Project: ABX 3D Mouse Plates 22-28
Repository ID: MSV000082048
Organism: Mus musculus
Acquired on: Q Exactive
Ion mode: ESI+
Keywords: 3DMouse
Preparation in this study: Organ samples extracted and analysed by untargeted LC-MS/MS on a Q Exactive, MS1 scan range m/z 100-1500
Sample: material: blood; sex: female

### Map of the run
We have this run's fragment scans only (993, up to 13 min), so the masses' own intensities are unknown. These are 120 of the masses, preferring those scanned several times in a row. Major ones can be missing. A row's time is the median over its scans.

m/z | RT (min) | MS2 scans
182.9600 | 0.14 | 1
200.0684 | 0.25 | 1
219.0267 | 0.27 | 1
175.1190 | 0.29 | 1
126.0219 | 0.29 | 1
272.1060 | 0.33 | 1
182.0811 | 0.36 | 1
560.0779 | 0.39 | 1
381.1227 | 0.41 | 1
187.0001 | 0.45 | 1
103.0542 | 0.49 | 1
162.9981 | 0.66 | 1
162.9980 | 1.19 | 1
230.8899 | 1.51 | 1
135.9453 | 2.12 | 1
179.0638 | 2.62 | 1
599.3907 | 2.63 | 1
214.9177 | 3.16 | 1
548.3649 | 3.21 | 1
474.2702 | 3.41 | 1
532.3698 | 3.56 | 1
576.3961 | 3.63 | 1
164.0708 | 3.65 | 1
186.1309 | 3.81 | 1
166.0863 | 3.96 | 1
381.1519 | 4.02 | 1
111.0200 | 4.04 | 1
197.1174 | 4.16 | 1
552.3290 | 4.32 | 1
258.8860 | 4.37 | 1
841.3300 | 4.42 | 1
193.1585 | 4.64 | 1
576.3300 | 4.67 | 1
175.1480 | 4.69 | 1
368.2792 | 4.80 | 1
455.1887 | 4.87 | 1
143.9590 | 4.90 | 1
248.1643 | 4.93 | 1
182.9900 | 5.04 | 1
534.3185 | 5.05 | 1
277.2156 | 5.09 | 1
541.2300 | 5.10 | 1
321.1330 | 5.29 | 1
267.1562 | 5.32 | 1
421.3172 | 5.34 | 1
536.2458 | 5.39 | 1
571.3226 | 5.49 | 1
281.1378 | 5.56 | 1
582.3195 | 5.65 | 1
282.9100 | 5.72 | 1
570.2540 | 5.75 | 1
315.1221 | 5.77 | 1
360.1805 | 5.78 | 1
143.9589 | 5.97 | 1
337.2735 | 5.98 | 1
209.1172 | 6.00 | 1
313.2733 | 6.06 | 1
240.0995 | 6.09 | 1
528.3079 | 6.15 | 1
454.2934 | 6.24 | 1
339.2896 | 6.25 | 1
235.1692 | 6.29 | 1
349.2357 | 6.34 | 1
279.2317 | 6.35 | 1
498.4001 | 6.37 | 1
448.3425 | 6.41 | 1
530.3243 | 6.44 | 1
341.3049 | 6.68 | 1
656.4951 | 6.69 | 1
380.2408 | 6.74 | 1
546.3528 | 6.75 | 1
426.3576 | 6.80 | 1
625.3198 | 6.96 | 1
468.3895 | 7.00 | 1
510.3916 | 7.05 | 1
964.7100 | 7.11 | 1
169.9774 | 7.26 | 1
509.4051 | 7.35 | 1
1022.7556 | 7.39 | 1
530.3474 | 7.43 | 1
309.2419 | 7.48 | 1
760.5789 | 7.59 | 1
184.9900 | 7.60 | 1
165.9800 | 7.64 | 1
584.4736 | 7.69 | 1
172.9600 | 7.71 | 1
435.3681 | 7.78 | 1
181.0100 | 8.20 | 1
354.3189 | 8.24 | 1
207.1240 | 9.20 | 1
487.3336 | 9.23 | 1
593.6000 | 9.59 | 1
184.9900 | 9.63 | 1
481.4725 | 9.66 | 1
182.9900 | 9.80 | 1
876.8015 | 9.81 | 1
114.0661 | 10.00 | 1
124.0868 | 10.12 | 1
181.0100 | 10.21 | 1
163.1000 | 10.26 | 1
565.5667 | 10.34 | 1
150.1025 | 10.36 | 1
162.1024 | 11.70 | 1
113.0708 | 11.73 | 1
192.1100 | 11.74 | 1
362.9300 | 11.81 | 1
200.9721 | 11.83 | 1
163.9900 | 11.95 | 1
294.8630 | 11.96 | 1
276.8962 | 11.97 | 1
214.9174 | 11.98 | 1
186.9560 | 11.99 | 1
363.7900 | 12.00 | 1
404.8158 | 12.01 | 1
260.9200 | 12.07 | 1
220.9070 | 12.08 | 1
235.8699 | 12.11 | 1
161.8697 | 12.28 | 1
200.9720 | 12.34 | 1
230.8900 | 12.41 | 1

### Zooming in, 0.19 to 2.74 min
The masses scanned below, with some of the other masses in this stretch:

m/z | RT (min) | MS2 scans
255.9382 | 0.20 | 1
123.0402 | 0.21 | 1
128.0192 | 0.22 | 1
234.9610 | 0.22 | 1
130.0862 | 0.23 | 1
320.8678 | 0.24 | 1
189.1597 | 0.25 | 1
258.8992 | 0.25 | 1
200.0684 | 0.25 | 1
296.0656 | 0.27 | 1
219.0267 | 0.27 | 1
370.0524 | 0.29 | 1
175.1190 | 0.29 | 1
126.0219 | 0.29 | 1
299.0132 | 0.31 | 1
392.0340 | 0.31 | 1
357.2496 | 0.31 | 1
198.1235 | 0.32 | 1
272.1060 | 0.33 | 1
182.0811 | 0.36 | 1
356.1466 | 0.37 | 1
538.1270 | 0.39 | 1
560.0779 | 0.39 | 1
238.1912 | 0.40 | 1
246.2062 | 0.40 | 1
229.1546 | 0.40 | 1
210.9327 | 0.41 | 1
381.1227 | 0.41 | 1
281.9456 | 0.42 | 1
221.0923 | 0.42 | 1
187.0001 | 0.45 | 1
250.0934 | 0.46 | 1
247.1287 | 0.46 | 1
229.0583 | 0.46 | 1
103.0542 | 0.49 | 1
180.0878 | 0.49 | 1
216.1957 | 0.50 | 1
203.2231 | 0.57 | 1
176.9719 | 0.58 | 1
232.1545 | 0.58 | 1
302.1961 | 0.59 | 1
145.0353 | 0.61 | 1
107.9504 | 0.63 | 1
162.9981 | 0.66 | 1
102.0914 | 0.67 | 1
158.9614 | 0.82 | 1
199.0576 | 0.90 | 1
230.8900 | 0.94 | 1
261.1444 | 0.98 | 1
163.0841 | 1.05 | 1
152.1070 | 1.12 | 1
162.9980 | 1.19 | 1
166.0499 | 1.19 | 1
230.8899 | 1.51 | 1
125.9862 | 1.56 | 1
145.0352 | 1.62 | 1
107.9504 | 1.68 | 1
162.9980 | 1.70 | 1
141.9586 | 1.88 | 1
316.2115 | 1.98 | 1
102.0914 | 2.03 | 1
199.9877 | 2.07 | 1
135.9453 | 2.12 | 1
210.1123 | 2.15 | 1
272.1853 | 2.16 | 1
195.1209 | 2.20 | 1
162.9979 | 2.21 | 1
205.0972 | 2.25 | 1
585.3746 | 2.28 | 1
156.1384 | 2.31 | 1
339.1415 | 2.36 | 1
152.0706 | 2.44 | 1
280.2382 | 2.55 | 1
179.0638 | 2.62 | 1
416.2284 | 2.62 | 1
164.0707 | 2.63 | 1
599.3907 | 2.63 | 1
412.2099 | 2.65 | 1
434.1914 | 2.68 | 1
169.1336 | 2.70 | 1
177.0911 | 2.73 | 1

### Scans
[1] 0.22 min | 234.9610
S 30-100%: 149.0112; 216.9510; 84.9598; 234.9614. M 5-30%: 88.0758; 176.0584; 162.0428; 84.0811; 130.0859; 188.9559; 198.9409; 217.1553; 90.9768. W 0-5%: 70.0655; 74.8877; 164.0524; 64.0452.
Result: Likely inorganic or metal-containing ion. A better scan would help confirm this.

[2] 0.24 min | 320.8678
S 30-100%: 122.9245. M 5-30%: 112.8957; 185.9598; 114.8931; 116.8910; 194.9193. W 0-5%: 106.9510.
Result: Likely inorganic or metal-containing ion.

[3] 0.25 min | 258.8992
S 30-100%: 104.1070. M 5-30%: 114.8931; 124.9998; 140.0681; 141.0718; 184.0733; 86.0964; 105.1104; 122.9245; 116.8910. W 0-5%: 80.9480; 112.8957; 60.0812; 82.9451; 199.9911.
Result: No confident formula. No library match.

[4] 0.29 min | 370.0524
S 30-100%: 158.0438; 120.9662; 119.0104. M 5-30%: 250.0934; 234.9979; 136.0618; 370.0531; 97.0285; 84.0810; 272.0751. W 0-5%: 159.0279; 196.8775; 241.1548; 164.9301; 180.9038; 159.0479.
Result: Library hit: adenosine 5'-monophosphate; C10H14N5O7P; [M+Na]+; Nc1ncnc2c1ncn2C1OC(COP(=O)(O)O)C(O)C1O.
Peaks:
- 97.0285 = C5H5O2+
- 119.0104 = C5H4NaO2+
- 136.0618 = C5H6N5+ protonated adenine
- 158.0438 = C5H5N5Na+
- 370.0531 = precursor

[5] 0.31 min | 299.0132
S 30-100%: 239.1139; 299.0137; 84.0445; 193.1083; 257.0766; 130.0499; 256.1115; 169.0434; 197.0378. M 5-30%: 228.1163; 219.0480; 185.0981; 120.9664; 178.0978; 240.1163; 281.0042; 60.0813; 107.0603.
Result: Precursor loses HPO3 to 219.0480. By mass alone: 84.0445 C4H6NO+, 60.0813 C3H10N+. Often a marker: 84.0445 (glutamate or glutamine fragment); isomers are possible. No confident formula. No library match.

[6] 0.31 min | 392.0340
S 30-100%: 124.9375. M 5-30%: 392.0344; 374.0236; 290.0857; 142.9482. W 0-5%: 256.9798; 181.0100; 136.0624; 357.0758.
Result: Elutes with scan 4, and the two masses fit one molecule, C10H14N5O7P, as [M+Na]+ there and [M+2Na-H]+ here. Without that clue: Precursor loses H2O to 374.0236. No confident formula. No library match.

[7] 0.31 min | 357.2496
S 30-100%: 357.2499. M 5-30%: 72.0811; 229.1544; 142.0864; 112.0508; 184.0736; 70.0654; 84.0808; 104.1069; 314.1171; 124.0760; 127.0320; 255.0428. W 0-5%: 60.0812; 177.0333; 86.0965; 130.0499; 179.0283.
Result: By mass alone: 142.0864 C7H12NO2+, 130.0499 C5H8NO3+, 124.0760 C7H10NO+, 112.0508 C4H6N3O+, 104.1069 C5H14NO+, 86.0965 C5H12N+, 84.0808 C5H10N+, 72.0811 C4H10N+, 70.0654 C4H8N+, 60.0812 C3H10N+. Often a marker: 104.1069 (choline), 84.0808 (lysine or pipecolate immonium), 70.0654 (proline immonium); isomers are possible. Tentative formulas, best first: C17H33N4O4+ 0.30. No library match.

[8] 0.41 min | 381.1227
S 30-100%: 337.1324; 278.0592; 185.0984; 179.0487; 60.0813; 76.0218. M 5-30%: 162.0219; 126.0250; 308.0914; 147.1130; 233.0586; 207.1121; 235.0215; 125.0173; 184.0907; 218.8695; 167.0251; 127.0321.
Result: Precursor loses CO2 to 337.1324. Tentative formulas, best first: C16H21N4O5S+ 0.55. The first would be C16H20N4O5S as [M+H]+. Assuming C16H21N4O5S+: fragments: 337.1324 C15H21N4O3S+, 278.0592 C12H12N3O3S+, 233.0586 C8H13N2O4S+, 207.1121 C11H15N2O2+, 184.0907 C8H14N3S+, 162.0219 C5H8NO3S+, 147.1130 C6H15N2O2+, 127.0321 C5H7N2S+, 125.0173 C5H5N2S+, 76.0218 C2H6NS+, 60.0813 C3H10N+. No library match.

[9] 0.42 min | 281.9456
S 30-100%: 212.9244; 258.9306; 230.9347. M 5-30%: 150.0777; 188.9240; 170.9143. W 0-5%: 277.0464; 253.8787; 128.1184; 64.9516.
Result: Likely inorganic or metal-containing ion.

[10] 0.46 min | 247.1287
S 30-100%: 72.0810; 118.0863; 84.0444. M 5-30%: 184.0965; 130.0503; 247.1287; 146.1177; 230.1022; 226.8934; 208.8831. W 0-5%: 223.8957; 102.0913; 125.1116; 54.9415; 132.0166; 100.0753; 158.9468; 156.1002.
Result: [M+H]+ of C10H18N2O5; best candidate, uncertain: gamma-glutamylvaline, CC(C)C(NC(=O)CCC(N)C(=O)O)C(=O)O. Class: Carboxylic acids and derivatives.
Chance of each structure for C10H18N2O5 [M+H]+:
- gamma-glutamylvaline, CC(C)C(NC(=O)CCC(N)C(=O)O)C(=O)O (0.70)
- 2-amino-5-[[(1S)-1-carboxybutyl]amino]-5-oxopentanoic acid, CCCC(NC(=O)CCC(N)C(=O)O)C(=O)O (0.04)
- something else (0.26)
Peaks:
- 72.0810 = C4H10N+
- 84.0444 = C4H6NO+
- 102.0913 = C5H12NO+
- 118.0863 = C5H12NO2+
- 130.0503 = C5H8NO3+
- 146.1177 = C7H16NO2+
- 184.0965 = C9H14NO3+ loss of CH5NO2
- 230.1022 = C10H16NO5+ loss of NH3
- 247.1287 = precursor

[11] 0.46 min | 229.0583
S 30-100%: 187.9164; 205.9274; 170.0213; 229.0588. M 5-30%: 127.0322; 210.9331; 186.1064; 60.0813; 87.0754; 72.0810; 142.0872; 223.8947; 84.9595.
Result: By mass alone: 72.0810 C4H10N+, 60.0813 C3H10N+. No confident formula. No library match.

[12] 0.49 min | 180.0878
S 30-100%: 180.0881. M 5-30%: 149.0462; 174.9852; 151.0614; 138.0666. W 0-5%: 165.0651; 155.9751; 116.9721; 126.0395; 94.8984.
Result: Ion C7H10N5O+, likely [M+H]+ of C7H9N5O; structure open.
Chance of each structure for C7H9N5O [M+H]+:
- 2-imino-1,3-dimethyl-7H-purin-6-one, Cn1c(=O)c2[nH]cnc2n(C)c1=N (0.17)
- 2-amino-7,9-dimethyl-6-oxo-1H-purin-9-ium-1-ide, Cn1c[n+](C)c2nc(N)[n-]c(=O)c21 (0.09)
- 6-Imino-1,9-dimethyl-8-oxopurine, Cn1cnc2c([nH]c(=O)n2C)c1=N (0.06)
- something else (0.68)
Peaks:
- 138.0666 = C6H8N3O+ loss of CH2N2
- 149.0462 = C6H5N4O+ loss of CH5N
- 151.0614 = C6H7N4O+ loss of CH3N
- 165.0651 = C6H7N5O+•
- 180.0881 = precursor

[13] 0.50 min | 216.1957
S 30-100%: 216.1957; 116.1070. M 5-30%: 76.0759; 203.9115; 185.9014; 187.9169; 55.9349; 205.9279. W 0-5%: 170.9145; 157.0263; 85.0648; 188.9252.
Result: Ion C12H26NO2+, likely [M+H]+ of C12H25NO2; structure open.

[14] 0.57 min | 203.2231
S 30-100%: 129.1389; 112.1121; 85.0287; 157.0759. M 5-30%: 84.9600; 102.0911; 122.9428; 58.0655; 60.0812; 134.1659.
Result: [M+H]+ of C10H26N4: Spermine, NCCCNCCCCNCCCN. Much of the strong signal is not assigned to this ion.

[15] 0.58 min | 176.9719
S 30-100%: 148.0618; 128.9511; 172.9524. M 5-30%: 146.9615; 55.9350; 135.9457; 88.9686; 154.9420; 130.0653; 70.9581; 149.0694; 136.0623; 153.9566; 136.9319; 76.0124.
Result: Likely inorganic or metal-containing ion.

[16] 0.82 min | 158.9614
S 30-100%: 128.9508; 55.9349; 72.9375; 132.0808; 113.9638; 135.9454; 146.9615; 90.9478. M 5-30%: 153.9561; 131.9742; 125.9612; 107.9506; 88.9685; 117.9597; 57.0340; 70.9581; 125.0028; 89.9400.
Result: Likely salt cluster ion.

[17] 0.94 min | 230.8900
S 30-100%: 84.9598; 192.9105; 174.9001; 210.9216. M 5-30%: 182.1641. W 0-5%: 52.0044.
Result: Likely inorganic or metal-containing ion.

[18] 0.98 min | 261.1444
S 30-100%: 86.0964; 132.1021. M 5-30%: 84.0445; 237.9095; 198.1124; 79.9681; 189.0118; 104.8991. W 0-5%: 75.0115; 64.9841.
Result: Tentatively gamma-Glutamylleucine, CC(C)CC(NC(=O)CCC(N)C(=O)O)C(=O)O or a related isomer (C11H20N2O5, [M+H]+). Class: Carboxylic acids and derivatives.
Peaks:
- 84.0445 = C4H6NO+
- 86.0964 = C5H12N+
- 132.1021 = C6H14NO2+
- 198.1124 = C10H16NO3+ loss of CH5NO2

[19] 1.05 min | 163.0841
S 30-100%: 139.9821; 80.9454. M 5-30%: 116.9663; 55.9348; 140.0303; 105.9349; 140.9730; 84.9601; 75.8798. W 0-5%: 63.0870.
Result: Likely inorganic or metal-containing ion.

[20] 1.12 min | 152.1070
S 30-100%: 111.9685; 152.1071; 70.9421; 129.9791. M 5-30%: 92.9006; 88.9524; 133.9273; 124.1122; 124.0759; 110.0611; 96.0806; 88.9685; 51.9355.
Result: Likely inorganic or metal-containing ion.

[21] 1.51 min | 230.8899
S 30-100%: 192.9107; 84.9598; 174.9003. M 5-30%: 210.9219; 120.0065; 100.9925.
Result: Likely inorganic or metal-containing ion.

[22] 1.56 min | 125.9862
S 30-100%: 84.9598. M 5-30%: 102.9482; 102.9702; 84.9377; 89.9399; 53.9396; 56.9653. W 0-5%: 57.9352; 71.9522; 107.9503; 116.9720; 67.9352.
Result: Likely inorganic or metal-containing ion.

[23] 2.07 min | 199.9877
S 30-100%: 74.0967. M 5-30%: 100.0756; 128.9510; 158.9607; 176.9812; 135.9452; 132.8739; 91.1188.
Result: No confident formula. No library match.

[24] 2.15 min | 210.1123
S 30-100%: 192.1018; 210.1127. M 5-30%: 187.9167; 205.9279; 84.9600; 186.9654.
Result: Ion C11H16NO3+, likely [M+H]+ of C11H15NO3; structure open.
Peaks:
- 192.1018 = C11H14NO2+ loss of H2O
- 210.1127 = precursor

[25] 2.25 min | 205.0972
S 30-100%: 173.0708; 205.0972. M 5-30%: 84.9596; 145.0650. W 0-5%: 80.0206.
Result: Ion C11H13N2O2+, likely [M+H]+ of C11H12N2O2; structure open.
Chance of each structure for C11H12N2O2 [M+H]+:
- 2-(dimethoxymethyl)-1,8-naphthyridine, COC(OC)c1ccc2cccnc2n1 (0.12)
- something else (0.88)
Peaks:
- 145.0650 = C10H9O+ loss of CH4N2O
- 173.0708 = C10H9N2O+ loss of CH4O
- 205.0972 = precursor

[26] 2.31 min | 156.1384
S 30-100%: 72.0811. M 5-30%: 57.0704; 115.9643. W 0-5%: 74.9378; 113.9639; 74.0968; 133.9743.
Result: Ion C9H18NO+, likely [M+H]+ of C9H17NO; structure open.
Peaks:
- 57.0704 = C4H9+ loss of C5H9NO
- 72.0811 = C4H10N+ loss of C5H8O

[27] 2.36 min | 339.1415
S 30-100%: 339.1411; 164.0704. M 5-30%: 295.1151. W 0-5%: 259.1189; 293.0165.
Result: Ion formula probably C15H24NaO7+. A better scan would help confirm this.

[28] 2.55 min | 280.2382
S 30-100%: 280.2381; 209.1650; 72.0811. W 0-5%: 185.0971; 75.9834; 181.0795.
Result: Ion C16H30N3O+, likely [M+H]+ of C16H29N3O; structure open.
Chance of each structure for C16H29N3O [M+H]+:
- CC(C)CC1(c2nnc(CCNC(C)C)o2)CCCC1 (0.06)
- CCCNCCc1nnc(C2(CC(C)C)CCCC2)o1 (0.04)
- CC(C)NCc1nnc(C2CCC(C(C)(C)C)CC2)o1 (0.03)
- something else (0.87)
Peaks:
- 72.0811 = C4H10N+
- 209.1650 = C12H21N2O+ loss of C4H9N
- 280.2381 = precursor

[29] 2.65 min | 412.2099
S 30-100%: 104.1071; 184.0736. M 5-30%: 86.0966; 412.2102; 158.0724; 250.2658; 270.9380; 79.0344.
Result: A weak lead: LPC 9:1;O, C17H34NO8P, [M+H]+.
Peaks:
- 86.0966 = C5H12N+
- 104.1071 = C5H14NO+
- 184.0736 = C5H15NO4P+
- 412.2102 = precursor

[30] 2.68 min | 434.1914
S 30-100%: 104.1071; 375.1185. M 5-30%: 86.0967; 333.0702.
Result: Comes out with scan 29, and together they fit one molecule, C17H34NO8P, as [M+H]+ there and [M+Na]+ here. So this ion is probably C17H34NNaO8P+.
Peaks:
- 86.0967 = C5H12N+
- 104.1071 = C5H14NO+
- 333.0702 = C11H19NaO8P+
- 375.1185 = C14H25NaO8P+ loss of C3H9N

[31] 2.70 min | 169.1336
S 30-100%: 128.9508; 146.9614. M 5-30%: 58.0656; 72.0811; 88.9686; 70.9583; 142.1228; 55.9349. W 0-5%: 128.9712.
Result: Ion formula probably C9H17N2O+. Another ion of the same compound would help confirm this. Much of the strong signal is not assigned to this ion.

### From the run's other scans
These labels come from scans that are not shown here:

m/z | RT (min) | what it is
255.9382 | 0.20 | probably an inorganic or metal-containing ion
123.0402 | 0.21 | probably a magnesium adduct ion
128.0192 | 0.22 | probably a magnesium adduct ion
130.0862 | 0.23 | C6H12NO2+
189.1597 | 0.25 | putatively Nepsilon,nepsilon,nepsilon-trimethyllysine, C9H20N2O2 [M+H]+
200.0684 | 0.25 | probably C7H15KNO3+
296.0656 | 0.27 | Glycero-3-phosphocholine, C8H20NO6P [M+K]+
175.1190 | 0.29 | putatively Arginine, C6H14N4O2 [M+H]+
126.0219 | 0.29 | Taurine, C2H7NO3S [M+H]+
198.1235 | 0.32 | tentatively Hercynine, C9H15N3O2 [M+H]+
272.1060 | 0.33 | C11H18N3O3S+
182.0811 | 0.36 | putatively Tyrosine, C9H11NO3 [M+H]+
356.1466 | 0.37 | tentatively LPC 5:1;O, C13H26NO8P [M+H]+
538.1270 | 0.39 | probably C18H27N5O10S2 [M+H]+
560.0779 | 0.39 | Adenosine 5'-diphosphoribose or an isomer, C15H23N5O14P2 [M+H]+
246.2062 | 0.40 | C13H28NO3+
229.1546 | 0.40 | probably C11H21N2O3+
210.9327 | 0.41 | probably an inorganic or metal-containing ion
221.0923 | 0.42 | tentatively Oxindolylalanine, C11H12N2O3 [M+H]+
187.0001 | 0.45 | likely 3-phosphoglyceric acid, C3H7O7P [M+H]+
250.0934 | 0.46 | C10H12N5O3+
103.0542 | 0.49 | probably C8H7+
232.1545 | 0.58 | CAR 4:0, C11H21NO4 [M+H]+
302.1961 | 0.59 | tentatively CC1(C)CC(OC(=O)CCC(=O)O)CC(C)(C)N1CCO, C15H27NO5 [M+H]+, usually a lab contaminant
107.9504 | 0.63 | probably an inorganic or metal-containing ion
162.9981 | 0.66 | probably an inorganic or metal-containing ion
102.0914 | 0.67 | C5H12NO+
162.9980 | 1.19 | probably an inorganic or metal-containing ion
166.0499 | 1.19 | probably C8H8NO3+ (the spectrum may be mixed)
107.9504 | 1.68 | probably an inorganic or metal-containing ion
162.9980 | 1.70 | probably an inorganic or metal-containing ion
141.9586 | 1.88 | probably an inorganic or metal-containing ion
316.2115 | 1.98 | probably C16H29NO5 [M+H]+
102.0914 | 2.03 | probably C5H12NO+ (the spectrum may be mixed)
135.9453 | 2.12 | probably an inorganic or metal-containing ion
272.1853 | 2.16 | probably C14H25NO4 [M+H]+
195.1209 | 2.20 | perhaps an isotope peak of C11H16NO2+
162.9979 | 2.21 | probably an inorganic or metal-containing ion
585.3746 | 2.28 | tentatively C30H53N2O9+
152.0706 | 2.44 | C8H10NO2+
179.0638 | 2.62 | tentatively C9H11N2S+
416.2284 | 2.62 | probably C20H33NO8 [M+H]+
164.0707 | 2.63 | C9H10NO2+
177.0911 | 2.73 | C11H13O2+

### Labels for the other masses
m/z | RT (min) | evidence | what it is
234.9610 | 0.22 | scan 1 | probably an inorganic or metal-containing ion
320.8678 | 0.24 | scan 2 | probably an inorganic or metal-containing ion
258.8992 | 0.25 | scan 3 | no label
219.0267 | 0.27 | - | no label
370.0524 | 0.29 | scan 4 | putatively adenosine 5'-monophosphate, C10H14N5O7P [M+Na]+
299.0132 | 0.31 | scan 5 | no label
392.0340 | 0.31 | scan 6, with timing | probably [M+2Na-H]+ of the molecule that gives 370.0524 (putatively adenosine 5'-monophosphate)
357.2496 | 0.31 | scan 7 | no label
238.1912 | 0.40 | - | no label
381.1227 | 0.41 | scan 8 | no label
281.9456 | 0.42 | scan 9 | probably an inorganic or metal-containing ion
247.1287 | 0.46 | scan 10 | tentatively gamma-glutamylvaline, C10H18N2O5 [M+H]+
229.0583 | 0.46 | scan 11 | no label
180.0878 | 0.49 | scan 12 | probably C7H9N5O [M+H]+
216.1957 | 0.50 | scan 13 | probably C12H25NO2 [M+H]+
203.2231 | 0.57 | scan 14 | likely Spermine, C10H26N4 [M+H]+ (the spectrum may be mixed)
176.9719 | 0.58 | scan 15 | probably an inorganic or metal-containing ion
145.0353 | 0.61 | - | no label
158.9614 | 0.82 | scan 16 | probably a salt cluster ion
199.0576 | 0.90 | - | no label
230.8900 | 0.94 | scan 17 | probably an inorganic or metal-containing ion
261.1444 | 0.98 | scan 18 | tentatively gamma-Glutamylleucine or an isomer, C11H20N2O5 [M+H]+
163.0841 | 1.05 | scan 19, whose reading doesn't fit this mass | no label
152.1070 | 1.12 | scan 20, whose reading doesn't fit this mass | no label
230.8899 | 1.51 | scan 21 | probably an inorganic or metal-containing ion
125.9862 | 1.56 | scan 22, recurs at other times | probably an inorganic or metal-containing ion (perhaps background, or a peak's tail)
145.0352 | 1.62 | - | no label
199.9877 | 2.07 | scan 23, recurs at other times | no label (perhaps background, or a peak's tail)
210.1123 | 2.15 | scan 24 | probably C11H15NO3 [M+H]+
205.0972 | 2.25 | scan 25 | probably C11H12N2O2 [M+H]+
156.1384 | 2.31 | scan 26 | probably C9H17NO [M+H]+
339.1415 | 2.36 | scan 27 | tentatively C15H24NaO7+
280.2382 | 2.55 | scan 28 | probably C16H29N3O [M+H]+
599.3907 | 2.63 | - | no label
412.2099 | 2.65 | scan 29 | tentatively LPC 9:1;O, C17H34NO8P [M+H]+
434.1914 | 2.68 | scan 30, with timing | probably [M+Na]+ of the molecule that gives 412.2099 (tentatively LPC 9:1;O)
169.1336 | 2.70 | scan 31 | tentatively C9H17N2O+ (the spectrum may be mixed)

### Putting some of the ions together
- At 0.29 min, 2 masses probably come from one molecule, putatively adenosine 5'-monophosphate (C10H14N5O7P): 370.0524 [M+Na]+ and 392.0340 [M+2Na-H]+.
- At 2.65 min, 2 masses probably come from one molecule, tentatively LPC 9:1;O (C17H34NO8P): 412.2099 [M+H]+ and 434.1914 [M+Na]+.